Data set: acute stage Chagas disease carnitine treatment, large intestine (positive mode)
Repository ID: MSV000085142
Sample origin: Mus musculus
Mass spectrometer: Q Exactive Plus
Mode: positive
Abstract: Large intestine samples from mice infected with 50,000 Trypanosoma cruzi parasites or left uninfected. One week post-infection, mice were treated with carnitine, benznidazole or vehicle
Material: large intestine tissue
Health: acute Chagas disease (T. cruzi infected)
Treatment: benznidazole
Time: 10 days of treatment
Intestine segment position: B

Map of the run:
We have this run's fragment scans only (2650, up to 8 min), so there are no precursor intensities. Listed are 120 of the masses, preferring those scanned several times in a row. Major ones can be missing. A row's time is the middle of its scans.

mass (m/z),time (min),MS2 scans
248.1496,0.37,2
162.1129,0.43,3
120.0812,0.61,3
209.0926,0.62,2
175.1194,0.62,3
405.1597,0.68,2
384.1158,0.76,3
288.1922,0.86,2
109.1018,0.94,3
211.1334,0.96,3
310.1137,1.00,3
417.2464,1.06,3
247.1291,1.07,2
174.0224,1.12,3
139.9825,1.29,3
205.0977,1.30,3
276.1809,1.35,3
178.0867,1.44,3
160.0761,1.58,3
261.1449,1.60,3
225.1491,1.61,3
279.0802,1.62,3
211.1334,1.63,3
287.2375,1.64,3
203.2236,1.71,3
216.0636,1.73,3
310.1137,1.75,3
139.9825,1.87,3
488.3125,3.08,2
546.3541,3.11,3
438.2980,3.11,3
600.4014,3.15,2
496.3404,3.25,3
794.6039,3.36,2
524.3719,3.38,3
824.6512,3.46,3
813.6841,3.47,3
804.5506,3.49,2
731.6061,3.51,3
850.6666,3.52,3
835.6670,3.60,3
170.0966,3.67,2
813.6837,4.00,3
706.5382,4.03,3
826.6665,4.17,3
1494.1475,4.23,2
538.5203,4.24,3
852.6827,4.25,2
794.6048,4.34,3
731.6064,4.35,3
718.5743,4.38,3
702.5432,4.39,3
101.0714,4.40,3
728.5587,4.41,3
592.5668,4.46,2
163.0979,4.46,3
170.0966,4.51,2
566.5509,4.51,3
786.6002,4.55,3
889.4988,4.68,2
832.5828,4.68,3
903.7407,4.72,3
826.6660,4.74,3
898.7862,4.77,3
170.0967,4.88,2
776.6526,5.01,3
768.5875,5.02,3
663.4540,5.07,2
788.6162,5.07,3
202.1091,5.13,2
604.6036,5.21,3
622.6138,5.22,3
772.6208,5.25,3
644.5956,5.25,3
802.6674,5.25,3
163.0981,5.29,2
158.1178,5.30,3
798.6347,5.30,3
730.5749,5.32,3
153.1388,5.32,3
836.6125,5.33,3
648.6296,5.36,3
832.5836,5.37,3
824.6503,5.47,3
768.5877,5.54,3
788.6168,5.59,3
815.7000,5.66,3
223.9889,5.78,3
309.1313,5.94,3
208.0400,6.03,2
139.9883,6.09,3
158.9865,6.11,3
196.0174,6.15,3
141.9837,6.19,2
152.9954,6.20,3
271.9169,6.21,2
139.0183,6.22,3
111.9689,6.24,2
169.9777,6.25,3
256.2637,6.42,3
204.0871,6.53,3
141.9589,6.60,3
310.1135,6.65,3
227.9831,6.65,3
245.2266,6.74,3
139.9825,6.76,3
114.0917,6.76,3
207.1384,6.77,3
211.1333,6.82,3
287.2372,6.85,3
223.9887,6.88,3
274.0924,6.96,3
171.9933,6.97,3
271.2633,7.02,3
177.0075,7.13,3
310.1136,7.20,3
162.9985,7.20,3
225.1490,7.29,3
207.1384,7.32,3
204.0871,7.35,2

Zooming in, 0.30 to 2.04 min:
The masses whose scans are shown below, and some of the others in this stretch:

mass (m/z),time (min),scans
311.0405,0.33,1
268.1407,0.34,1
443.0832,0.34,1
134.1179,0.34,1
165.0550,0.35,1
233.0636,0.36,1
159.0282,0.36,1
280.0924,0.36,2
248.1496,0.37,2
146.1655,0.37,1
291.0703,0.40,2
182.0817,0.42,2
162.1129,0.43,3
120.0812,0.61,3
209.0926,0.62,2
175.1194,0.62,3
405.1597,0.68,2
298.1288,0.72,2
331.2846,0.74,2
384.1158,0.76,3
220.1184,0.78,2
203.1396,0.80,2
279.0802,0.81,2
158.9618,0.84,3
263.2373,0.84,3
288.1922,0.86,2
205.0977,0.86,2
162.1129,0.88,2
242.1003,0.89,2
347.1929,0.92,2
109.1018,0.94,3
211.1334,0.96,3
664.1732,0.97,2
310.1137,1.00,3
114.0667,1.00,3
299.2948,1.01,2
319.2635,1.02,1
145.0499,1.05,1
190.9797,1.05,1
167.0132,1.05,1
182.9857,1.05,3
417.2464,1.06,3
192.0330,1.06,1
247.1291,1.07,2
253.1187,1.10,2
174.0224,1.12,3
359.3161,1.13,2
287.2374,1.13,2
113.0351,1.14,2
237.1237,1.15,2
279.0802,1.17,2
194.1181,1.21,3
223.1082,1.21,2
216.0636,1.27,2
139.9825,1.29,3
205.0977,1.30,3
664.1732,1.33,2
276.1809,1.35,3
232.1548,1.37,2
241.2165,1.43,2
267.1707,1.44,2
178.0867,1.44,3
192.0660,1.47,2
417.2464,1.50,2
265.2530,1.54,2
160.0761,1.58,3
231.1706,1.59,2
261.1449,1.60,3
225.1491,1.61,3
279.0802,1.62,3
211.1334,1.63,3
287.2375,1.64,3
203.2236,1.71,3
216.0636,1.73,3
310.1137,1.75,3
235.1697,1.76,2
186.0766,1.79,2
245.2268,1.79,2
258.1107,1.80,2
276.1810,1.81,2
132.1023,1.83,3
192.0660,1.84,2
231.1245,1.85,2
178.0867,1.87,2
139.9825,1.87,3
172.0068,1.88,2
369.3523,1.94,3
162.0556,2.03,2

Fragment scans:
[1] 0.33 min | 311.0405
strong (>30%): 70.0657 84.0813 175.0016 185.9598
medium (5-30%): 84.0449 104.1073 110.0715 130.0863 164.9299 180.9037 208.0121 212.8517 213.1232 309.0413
Small ions: 110.0715 C5H8N3+, 104.1073 C5H14NO+, 84.0813 C5H10N+, 84.0449 C4H6NO+, 70.0657 C4H8N+.

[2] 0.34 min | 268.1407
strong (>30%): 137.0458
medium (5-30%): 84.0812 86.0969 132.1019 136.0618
C11H18N5O3+; most likely C11H17N5O3 as [M+H]+. No structure assigned. Likely class: Carboxylic acids and derivatives.
Peak formulas, by exact mass: 84.0812 C5H10N+ | 86.0969 C5H12N+ | 132.1019 C6H14NO2+ | 136.0618 C5H6N5+ | 137.0458 C5H5N4O+

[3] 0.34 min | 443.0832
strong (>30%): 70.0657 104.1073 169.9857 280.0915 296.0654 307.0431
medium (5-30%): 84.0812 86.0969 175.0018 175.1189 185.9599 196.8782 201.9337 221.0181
Small ions: 104.1073 C5H14NO+, 86.0969 C5H12N+, 84.0812 C5H10N+, 70.0657 C4H8N+.

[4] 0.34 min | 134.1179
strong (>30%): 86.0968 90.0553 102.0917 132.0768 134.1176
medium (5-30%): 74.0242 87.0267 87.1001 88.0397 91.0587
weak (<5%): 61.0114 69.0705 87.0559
C6H16NO2+; most likely C6H16NO2 as [M]+. No structure assigned. A better scan would help confirm this.
Peak formulas, by exact mass: 69.0705 C5H9+ | 86.0968 C5H12N+ (CH4O2 lost) | 90.0553 C3H8NO2+ (C3H8 lost) | 102.0917 C5H12NO+ (CH4O lost) | 134.1176 C6H16NO2+ precursor
Chance of each structure for C6H16NO2 [M]+: COC(O)C[N+](C)(C)C (in silico): 0.16 | something else: 0.84

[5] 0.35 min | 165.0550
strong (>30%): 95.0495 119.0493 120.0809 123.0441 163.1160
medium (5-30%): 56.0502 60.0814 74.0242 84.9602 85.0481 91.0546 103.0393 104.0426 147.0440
Losses from the precursor: H2O to 147.0440, C2H2O to 123.0441, CH2O2 to 119.0493, C2H2O3 to 91.0546. Small ions: 95.0495 C6H7O+, 91.0546 C7H7+, 60.0814 C3H10N+, 56.0502 C3H6N+.

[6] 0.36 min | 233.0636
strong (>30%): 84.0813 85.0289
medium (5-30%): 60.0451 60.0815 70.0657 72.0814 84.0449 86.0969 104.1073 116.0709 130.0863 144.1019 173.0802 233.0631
Small ions: 84.0449 C4H6NO+, 70.0657 C4H8N+, 60.0451 C2H6NO+.

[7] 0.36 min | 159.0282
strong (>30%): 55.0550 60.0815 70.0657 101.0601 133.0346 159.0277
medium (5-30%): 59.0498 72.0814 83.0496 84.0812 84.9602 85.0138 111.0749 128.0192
Small ions: 83.0496 C5H7O+, 59.0498 C3H7O+, 55.0550 C4H7+.

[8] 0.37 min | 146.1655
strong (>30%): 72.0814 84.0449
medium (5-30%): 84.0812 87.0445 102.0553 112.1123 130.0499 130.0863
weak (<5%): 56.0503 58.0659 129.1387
Composition C7H20N3+; not identified further. Much of the strong signal is not assigned to this ion.

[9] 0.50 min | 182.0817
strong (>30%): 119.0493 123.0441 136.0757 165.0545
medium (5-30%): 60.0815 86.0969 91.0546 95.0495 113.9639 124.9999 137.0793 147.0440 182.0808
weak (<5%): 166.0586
Level 2: Tyrosine | C9H11NO3 | [M+H]+ | NC(Cc1ccc(O)cc1)C(=O)O Regioisomers cannot be ruled out by MS2. Compound class: Carboxylic acids and derivatives.
Peak formulas, by exact mass: 91.0546 C7H7+ (C2H5NO3 lost) | 95.0495 C6H7O+ (C3H5NO2 lost) | 119.0493 C8H7O+ (CH5NO2 lost) | 123.0441 C7H7O2+ (C2H5NO lost) | 136.0757 C8H10NO+ (CH2O2 lost) | 147.0440 C9H7O2+ (H2O + NH3 lost) | 165.0545 C9H9O3+ (NH3 lost) | 182.0808 C9H12NO3+ precursor

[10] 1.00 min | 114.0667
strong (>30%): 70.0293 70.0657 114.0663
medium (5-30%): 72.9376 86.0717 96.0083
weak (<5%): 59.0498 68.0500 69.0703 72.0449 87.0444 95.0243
Best ion formula, uncertain: C4H8N3O+.

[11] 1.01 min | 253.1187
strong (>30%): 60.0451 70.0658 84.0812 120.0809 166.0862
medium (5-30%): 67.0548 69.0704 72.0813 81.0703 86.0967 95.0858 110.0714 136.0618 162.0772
[M+H]+ of C12H16N2O4; probably Ser-phe, NC(CO)C(=O)NC(Cc1ccccc1)C(=O)O or a near isomer. Likely class: Carboxylic acids and derivatives.
Peak formulas, by exact mass: 60.0451 C2H6NO+ | 67.0548 C5H7+ | 69.0704 C5H9+ | 70.0658 C4H8N+ | 72.0813 C4H10N+ | 81.0703 C6H9+ | 84.0812 C5H10N+ | 86.0967 C5H12N+ | 95.0858 C7H11+ | 120.0809 C8H10N+ | 136.0618 C4H10NO4+ | 162.0772 C6H12NO4+ (C6H5N lost) | 166.0862 C9H12NO2+ (C3H5NO2 lost)

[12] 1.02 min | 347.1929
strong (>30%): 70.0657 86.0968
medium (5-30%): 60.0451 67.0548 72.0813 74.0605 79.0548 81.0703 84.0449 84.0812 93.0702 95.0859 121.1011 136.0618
C14H27N4O6+; most likely C14H26N4O6 as [M+H]+. No structure assigned.
Peak formulas, by exact mass: 60.0451 C2H6NO+ | 67.0548 C5H7+ | 70.0657 C4H8N+ | 72.0813 C4H10N+ | 74.0605 C3H8NO+ | 79.0548 C6H7+ | 81.0703 C6H9+ | 84.0449 C4H6NO+ | 84.0812 C5H10N+ | 86.0968 C5H12N+ | 93.0702 C7H9+ | 95.0859 C7H11+ | 121.1011 C9H13+

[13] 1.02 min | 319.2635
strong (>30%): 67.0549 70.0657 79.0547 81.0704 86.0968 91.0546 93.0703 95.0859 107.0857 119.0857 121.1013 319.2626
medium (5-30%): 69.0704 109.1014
Small ions: 121.1013 C9H13+, 119.0857 C9H11+, 109.1014 C8H13+, 107.0857 C8H11+, 95.0859 C7H11+, 93.0703 C7H9+, 91.0546 C7H7+, 86.0968 C5H12N+, 81.0704 C6H9+, 79.0547 C6H7+, 70.0657 C4H8N+, 69.0704 C5H9+, 67.0549 C5H7+.

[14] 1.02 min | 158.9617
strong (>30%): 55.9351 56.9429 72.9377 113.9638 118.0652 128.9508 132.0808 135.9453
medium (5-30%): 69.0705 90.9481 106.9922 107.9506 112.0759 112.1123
Likely salt cluster ion.

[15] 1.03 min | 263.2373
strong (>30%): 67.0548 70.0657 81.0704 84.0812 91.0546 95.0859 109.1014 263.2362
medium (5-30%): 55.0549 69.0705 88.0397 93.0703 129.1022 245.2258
Small ions: 109.1014 C8H13+, 95.0859 C7H11+, 93.0703 C7H9+, 91.0546 C7H7+, 81.0704 C6H9+, 69.0705 C5H9+, 67.0548 C5H7+, 55.0549 C4H7+.

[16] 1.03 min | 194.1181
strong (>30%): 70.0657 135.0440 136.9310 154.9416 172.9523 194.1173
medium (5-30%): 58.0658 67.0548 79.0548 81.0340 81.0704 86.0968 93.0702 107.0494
C11H16NO2+; most likely C11H15NO2 as [M+H]+. No structure assigned.
Peak formulas, by exact mass: 58.0658 C3H8N+ | 67.0548 C5H7+ | 70.0657 C4H8N+ | 79.0548 C6H7+ | 81.0340 C5H5O+ | 81.0704 C6H9+ | 86.0968 C5H12N+ | 93.0702 C7H9+ | 107.0494 C7H7O+ (C4H9NO lost) | 135.0440 C8H7O2+ (C3H9N lost) | 194.1173 C11H16NO2+ precursor

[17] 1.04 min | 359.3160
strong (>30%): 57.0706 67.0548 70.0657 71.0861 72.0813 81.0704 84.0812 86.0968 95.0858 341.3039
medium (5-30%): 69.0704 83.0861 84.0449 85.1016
Small ions: 95.0858 C7H11+, 86.0968 C5H12N+, 85.1016 C6H13+, 84.0812 C5H10N+, 84.0449 C4H6NO+, 83.0861 C6H11+, 81.0704 C6H9+, 72.0813 C4H10N+, 71.0861 C5H11+, 70.0657 C4H8N+, 69.0704 C5H9+, 67.0548 C5H7+, 57.0706 C4H9+.

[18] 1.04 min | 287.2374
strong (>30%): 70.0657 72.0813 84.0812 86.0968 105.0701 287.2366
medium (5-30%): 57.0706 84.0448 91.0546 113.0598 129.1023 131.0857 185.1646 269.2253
Small ions: 131.0857 C10H11+, 105.0701 C8H9+, 91.0546 C7H7+, 86.0968 C5H12N+, 84.0812 C5H10N+, 84.0448 C4H6NO+, 72.0813 C4H10N+, 70.0657 C4H8N+, 57.0706 C4H9+.

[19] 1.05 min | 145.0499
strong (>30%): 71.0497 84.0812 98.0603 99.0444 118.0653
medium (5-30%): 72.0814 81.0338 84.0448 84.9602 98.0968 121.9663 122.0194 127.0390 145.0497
Losses from the precursor: H2O to 127.0390, CH2O2 to 99.0444, CH2O2 + H2O to 81.0338, C2H2O3 to 71.0497. Small ions: 99.0444 C5H7O2+, 84.0448 C4H6NO+, 81.0338 C5H5O+, 71.0497 C4H7O+.

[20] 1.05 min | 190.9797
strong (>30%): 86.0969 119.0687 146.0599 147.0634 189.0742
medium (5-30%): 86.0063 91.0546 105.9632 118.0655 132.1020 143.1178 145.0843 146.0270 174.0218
Likely inorganic or metal-containing ion. A better scan would help confirm this.

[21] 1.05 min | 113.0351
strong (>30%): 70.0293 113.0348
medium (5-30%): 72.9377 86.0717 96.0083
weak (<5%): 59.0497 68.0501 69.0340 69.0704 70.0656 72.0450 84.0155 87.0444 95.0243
[M+H]+ of C4H4N2O2; a weak lead is Uracil, O=c1cc[nH]c(=O)[nH]1 or something close to it.
Peak formulas, by exact mass: 70.0293 C3H4NO+ (HNCO lost) | 95.0243 C4H3N2O+ (H2O lost) | 96.0083 C4H2NO2+ (NH3 lost) | 113.0348 C4H5N2O2+ precursor
Chance of each structure for C4H4N2O2 [M+H]+: Uracil, O=c1cc[nH]c(=O)[nH]1: 0.40 | something else: 0.60

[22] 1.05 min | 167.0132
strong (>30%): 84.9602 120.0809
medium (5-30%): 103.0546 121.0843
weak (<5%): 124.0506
Reads as calcium adduct ion (CaC5H7N2O2+). A better scan would help confirm this.

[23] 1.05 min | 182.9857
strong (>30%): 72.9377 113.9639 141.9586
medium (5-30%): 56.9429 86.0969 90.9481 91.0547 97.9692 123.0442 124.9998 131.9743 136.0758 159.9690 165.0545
Likely inorganic or metal-containing ion.

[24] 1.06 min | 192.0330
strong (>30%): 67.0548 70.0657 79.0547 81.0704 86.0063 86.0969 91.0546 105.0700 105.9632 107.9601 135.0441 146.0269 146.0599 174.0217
Best ion formula, uncertain: C6H10NO4S+. Much of the strong signal is not assigned to this ion.

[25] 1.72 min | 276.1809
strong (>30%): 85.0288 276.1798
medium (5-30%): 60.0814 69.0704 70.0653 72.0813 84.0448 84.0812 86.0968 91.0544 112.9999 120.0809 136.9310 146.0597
Lipid: CAR 6:0;O (C13H25NO5, [M+H]+).
Peak formulas, by exact mass: 60.0814 C3H10N+ | 69.0704 C5H9+ | 70.0653 C4H8N+ | 72.0813 C4H10N+ | 84.0448 C4H6NO+ | 84.0812 C5H10N+ | 85.0288 C4H5O2+ | 86.0968 C5H12N+ | 91.0544 C7H7+ | 120.0809 C8H10N+ | 146.0597 C9H8NO+ | 276.1798 C13H26NO5+ precursor

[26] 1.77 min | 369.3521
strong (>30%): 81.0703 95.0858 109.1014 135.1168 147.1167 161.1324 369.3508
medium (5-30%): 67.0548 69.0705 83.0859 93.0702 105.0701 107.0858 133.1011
Level 4: C27H45+.
Peak formulas, by exact mass: 67.0548 C5H7+ | 69.0705 C5H9+ | 81.0703 C6H9+ | 83.0859 C6H11+ | 93.0702 C7H9+ | 95.0858 C7H11+ | 105.0701 C8H9+ | 107.0858 C8H11+ | 109.1014 C8H13+ | 133.1011 C10H13+ | 135.1168 C10H15+ | 147.1167 C11H15+ | 161.1324 C12H17+ | 369.3508 C27H45+ precursor

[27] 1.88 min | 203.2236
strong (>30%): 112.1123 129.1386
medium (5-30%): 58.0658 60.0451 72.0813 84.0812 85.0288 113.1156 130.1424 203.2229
C10H26N4, seen as [M+H]+. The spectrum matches Spermine, N(CCCN)CCCCNCCCN (MSI level 2). No standard was run, so an isomer is possible.
Peak formulas, by exact mass: 58.0658 C3H8N+ | 72.0813 C4H10N+ | 84.0812 C5H10N+ | 129.1386 C7H17N2+ (*CCCCNCCCN) | 203.2229 C10H27N4+ precursor

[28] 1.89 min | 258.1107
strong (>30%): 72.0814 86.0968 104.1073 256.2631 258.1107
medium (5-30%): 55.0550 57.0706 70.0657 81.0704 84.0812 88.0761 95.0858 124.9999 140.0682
Composition C8H21NO6P+; not identified further.
Peak formulas, by exact mass: 55.0550 C4H7+ | 57.0706 C4H9+ | 70.0657 C4H8N+ | 72.0814 C4H10N+ | 81.0704 C6H9+ | 84.0812 C5H10N+ | 86.0968 C5H12N+ | 88.0761 C4H10NO+ | 95.0858 C7H11+ | 104.1073 C5H14NO+ | 124.9999 C2H6O4P+ | 258.1107 C8H21NO6P+ precursor

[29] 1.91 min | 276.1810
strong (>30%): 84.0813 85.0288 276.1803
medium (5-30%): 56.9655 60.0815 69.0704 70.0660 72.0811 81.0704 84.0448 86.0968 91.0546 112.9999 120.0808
CAR 6:0;O, C13H25NO5, [M+H]+; acylcarnitine by its class-specific fragments. The places of the oxygens and of any double bond are not determined.
Peak formulas, by exact mass: 60.0815 C3H10N+ | 69.0704 C5H9+ | 70.0660 C4H8N+ | 72.0811 C4H10N+ | 81.0704 C6H9+ | 84.0448 C4H6NO+ | 84.0813 C5H10N+ | 85.0288 C4H5O2+ | 86.0968 C5H12N+ | 91.0546 C7H7+ | 120.0808 C8H10N+ | 276.1803 C13H26NO5+ precursor

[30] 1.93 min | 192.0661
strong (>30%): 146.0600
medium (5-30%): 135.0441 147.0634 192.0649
Level 3: C10H9NO3 | [M+H]+ | 5-hydroxyindole-3-acetic acid or isomer | O=C(O)Cc1c[nH]c2ccc(O)cc12. Belongs to Organoheterocyclic compounds / Indoles and derivatives.
Peak formulas, by exact mass: 146.0600 C9H8NO+ (CH2O2 lost) | 192.0649 C10H10NO3+ precursor

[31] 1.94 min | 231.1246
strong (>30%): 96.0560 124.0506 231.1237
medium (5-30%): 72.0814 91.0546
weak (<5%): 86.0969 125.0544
Formula only (level 4): C12H14N4O, [M+H]+.
Peak formulas, by exact mass: 72.0814 C4H10N+ | 91.0546 C7H7+ | 96.0560 C4H6N3+ | 124.0506 C5H6N3O+ | 231.1237 C12H15N4O+ precursor

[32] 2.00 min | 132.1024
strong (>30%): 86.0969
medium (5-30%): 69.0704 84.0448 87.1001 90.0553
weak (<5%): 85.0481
Composition C6H14NO2+; not identified further. Likely class: Carboxylic acids and derivatives. Possibly formed in the source.
Peak formulas, by exact mass: 69.0704 C5H9+ (CH5NO2 lost) | 84.0448 C4H6NO+ | 86.0969 C5H12N+ (CH2O2 lost) | 90.0553 C3H8NO2+ (C3H6 lost)

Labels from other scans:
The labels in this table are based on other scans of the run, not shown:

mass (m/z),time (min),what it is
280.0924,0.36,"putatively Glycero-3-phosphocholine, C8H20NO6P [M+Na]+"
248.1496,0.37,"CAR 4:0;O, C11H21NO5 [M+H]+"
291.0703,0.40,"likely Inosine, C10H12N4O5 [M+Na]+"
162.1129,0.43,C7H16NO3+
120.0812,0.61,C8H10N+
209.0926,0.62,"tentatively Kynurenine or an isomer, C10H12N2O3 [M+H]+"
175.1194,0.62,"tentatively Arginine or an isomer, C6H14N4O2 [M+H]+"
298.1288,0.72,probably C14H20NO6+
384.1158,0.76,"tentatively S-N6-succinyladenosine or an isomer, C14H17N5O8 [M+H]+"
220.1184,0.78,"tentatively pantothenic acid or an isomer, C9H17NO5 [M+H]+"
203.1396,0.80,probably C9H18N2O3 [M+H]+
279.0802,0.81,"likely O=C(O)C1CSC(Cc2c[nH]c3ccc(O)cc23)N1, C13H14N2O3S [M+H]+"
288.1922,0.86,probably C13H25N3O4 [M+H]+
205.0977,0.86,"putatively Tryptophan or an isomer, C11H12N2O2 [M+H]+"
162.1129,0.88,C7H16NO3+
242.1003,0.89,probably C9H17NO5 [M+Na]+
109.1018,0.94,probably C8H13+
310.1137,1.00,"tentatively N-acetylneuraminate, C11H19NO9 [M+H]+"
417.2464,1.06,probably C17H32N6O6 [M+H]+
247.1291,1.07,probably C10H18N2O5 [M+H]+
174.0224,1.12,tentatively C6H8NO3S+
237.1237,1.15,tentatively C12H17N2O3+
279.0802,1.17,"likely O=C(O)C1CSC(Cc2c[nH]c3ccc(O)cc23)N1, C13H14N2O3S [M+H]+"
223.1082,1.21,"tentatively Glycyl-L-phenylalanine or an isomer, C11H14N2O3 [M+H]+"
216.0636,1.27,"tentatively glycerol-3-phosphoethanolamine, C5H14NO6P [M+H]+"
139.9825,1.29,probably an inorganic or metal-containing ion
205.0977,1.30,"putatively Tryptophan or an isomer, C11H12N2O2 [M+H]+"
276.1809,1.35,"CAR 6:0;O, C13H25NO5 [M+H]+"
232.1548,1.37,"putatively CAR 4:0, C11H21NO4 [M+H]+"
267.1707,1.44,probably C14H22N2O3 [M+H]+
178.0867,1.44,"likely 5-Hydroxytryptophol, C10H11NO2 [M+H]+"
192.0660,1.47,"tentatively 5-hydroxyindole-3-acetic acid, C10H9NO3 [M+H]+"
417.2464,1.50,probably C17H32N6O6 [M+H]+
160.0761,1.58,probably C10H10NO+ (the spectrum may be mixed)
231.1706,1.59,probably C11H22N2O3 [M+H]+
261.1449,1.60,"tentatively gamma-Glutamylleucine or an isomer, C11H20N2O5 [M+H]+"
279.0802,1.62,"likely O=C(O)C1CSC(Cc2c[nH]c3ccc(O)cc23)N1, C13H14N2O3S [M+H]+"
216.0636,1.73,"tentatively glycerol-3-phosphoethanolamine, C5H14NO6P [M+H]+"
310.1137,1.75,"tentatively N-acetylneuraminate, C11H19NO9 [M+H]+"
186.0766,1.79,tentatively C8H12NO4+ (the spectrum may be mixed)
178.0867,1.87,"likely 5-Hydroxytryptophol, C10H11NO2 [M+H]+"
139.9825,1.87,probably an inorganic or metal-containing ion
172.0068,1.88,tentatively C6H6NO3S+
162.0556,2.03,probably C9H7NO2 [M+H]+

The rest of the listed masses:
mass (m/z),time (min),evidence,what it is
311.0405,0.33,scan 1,not assigned
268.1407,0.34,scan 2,probably C11H17N5O3 [M+H]+
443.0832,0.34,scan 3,not assigned
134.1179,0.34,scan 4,probably C6H16NO2 [M]+
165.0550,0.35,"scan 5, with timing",probably [M+H-NH3]+ of the molecule that gives 182.0817 (putatively Tyrosine)
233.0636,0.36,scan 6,not assigned
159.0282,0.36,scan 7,not assigned
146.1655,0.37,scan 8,probably C7H20N3+ (the spectrum may be mixed)
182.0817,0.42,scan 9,"putatively Tyrosine, C9H11NO3 [M+H]+"
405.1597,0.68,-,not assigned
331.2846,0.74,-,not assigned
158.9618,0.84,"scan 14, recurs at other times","probably a salt cluster ion (perhaps background, or a peak's tail)"
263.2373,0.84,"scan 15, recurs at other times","not assigned (perhaps background, or a peak's tail)"
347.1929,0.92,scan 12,probably C14H26N4O6 [M+H]+
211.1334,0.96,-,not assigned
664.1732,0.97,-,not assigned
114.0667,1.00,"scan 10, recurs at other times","tentatively C4H8N3O+ (perhaps background, or a peak's tail)"
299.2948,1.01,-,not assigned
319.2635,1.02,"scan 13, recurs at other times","not assigned (perhaps background, or a peak's tail)"
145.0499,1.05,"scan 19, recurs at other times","not assigned (perhaps background, or a peak's tail)"
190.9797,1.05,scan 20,probably an inorganic or metal-containing ion
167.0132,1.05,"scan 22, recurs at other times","probably a calcium adduct ion (perhaps background, or a peak's tail)"
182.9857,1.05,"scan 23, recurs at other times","probably an inorganic or metal-containing ion (perhaps background, or a peak's tail)"
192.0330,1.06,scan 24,tentatively C6H10NO4S+ (the spectrum may be mixed)
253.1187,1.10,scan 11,"likely Ser-phe or an isomer, C12H16N2O4 [M+H]+"
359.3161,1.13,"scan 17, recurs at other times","not assigned (perhaps background, or a peak's tail)"
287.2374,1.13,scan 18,not assigned
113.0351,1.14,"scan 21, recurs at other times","tentatively Uracil or an isomer, C4H4N2O2 [M+H]+ (perhaps background, or a peak's tail)"
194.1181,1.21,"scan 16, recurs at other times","probably C11H15NO2 [M+H]+ (perhaps background, or a peak's tail)"
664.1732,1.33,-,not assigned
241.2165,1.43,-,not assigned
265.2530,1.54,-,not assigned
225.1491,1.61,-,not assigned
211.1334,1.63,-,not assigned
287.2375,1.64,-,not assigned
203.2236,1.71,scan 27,"putatively Spermine, C10H26N4 [M+H]+"
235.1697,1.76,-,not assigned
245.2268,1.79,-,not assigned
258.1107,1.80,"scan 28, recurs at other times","C8H21NO6P+ (perhaps background, or a peak's tail)"
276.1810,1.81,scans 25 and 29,"CAR 6:0;O, C13H25NO5 [M+H]+"
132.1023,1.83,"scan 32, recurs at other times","C6H14NO2+ (perhaps background, or a peak's tail)"
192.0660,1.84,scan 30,"tentatively 5-hydroxyindole-3-acetic acid or an isomer, C10H9NO3 [M+H]+"
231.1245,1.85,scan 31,probably C12H14N4O [M+H]+
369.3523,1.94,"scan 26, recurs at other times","C27H45+ (perhaps background, or a peak's tail)"

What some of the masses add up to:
- At 0.42 min, 2 masses probably come from one molecule, putatively Tyrosine (C9H11NO3): 182.0817 [M+H]+ and 165.0550 [M+H-NH3]+.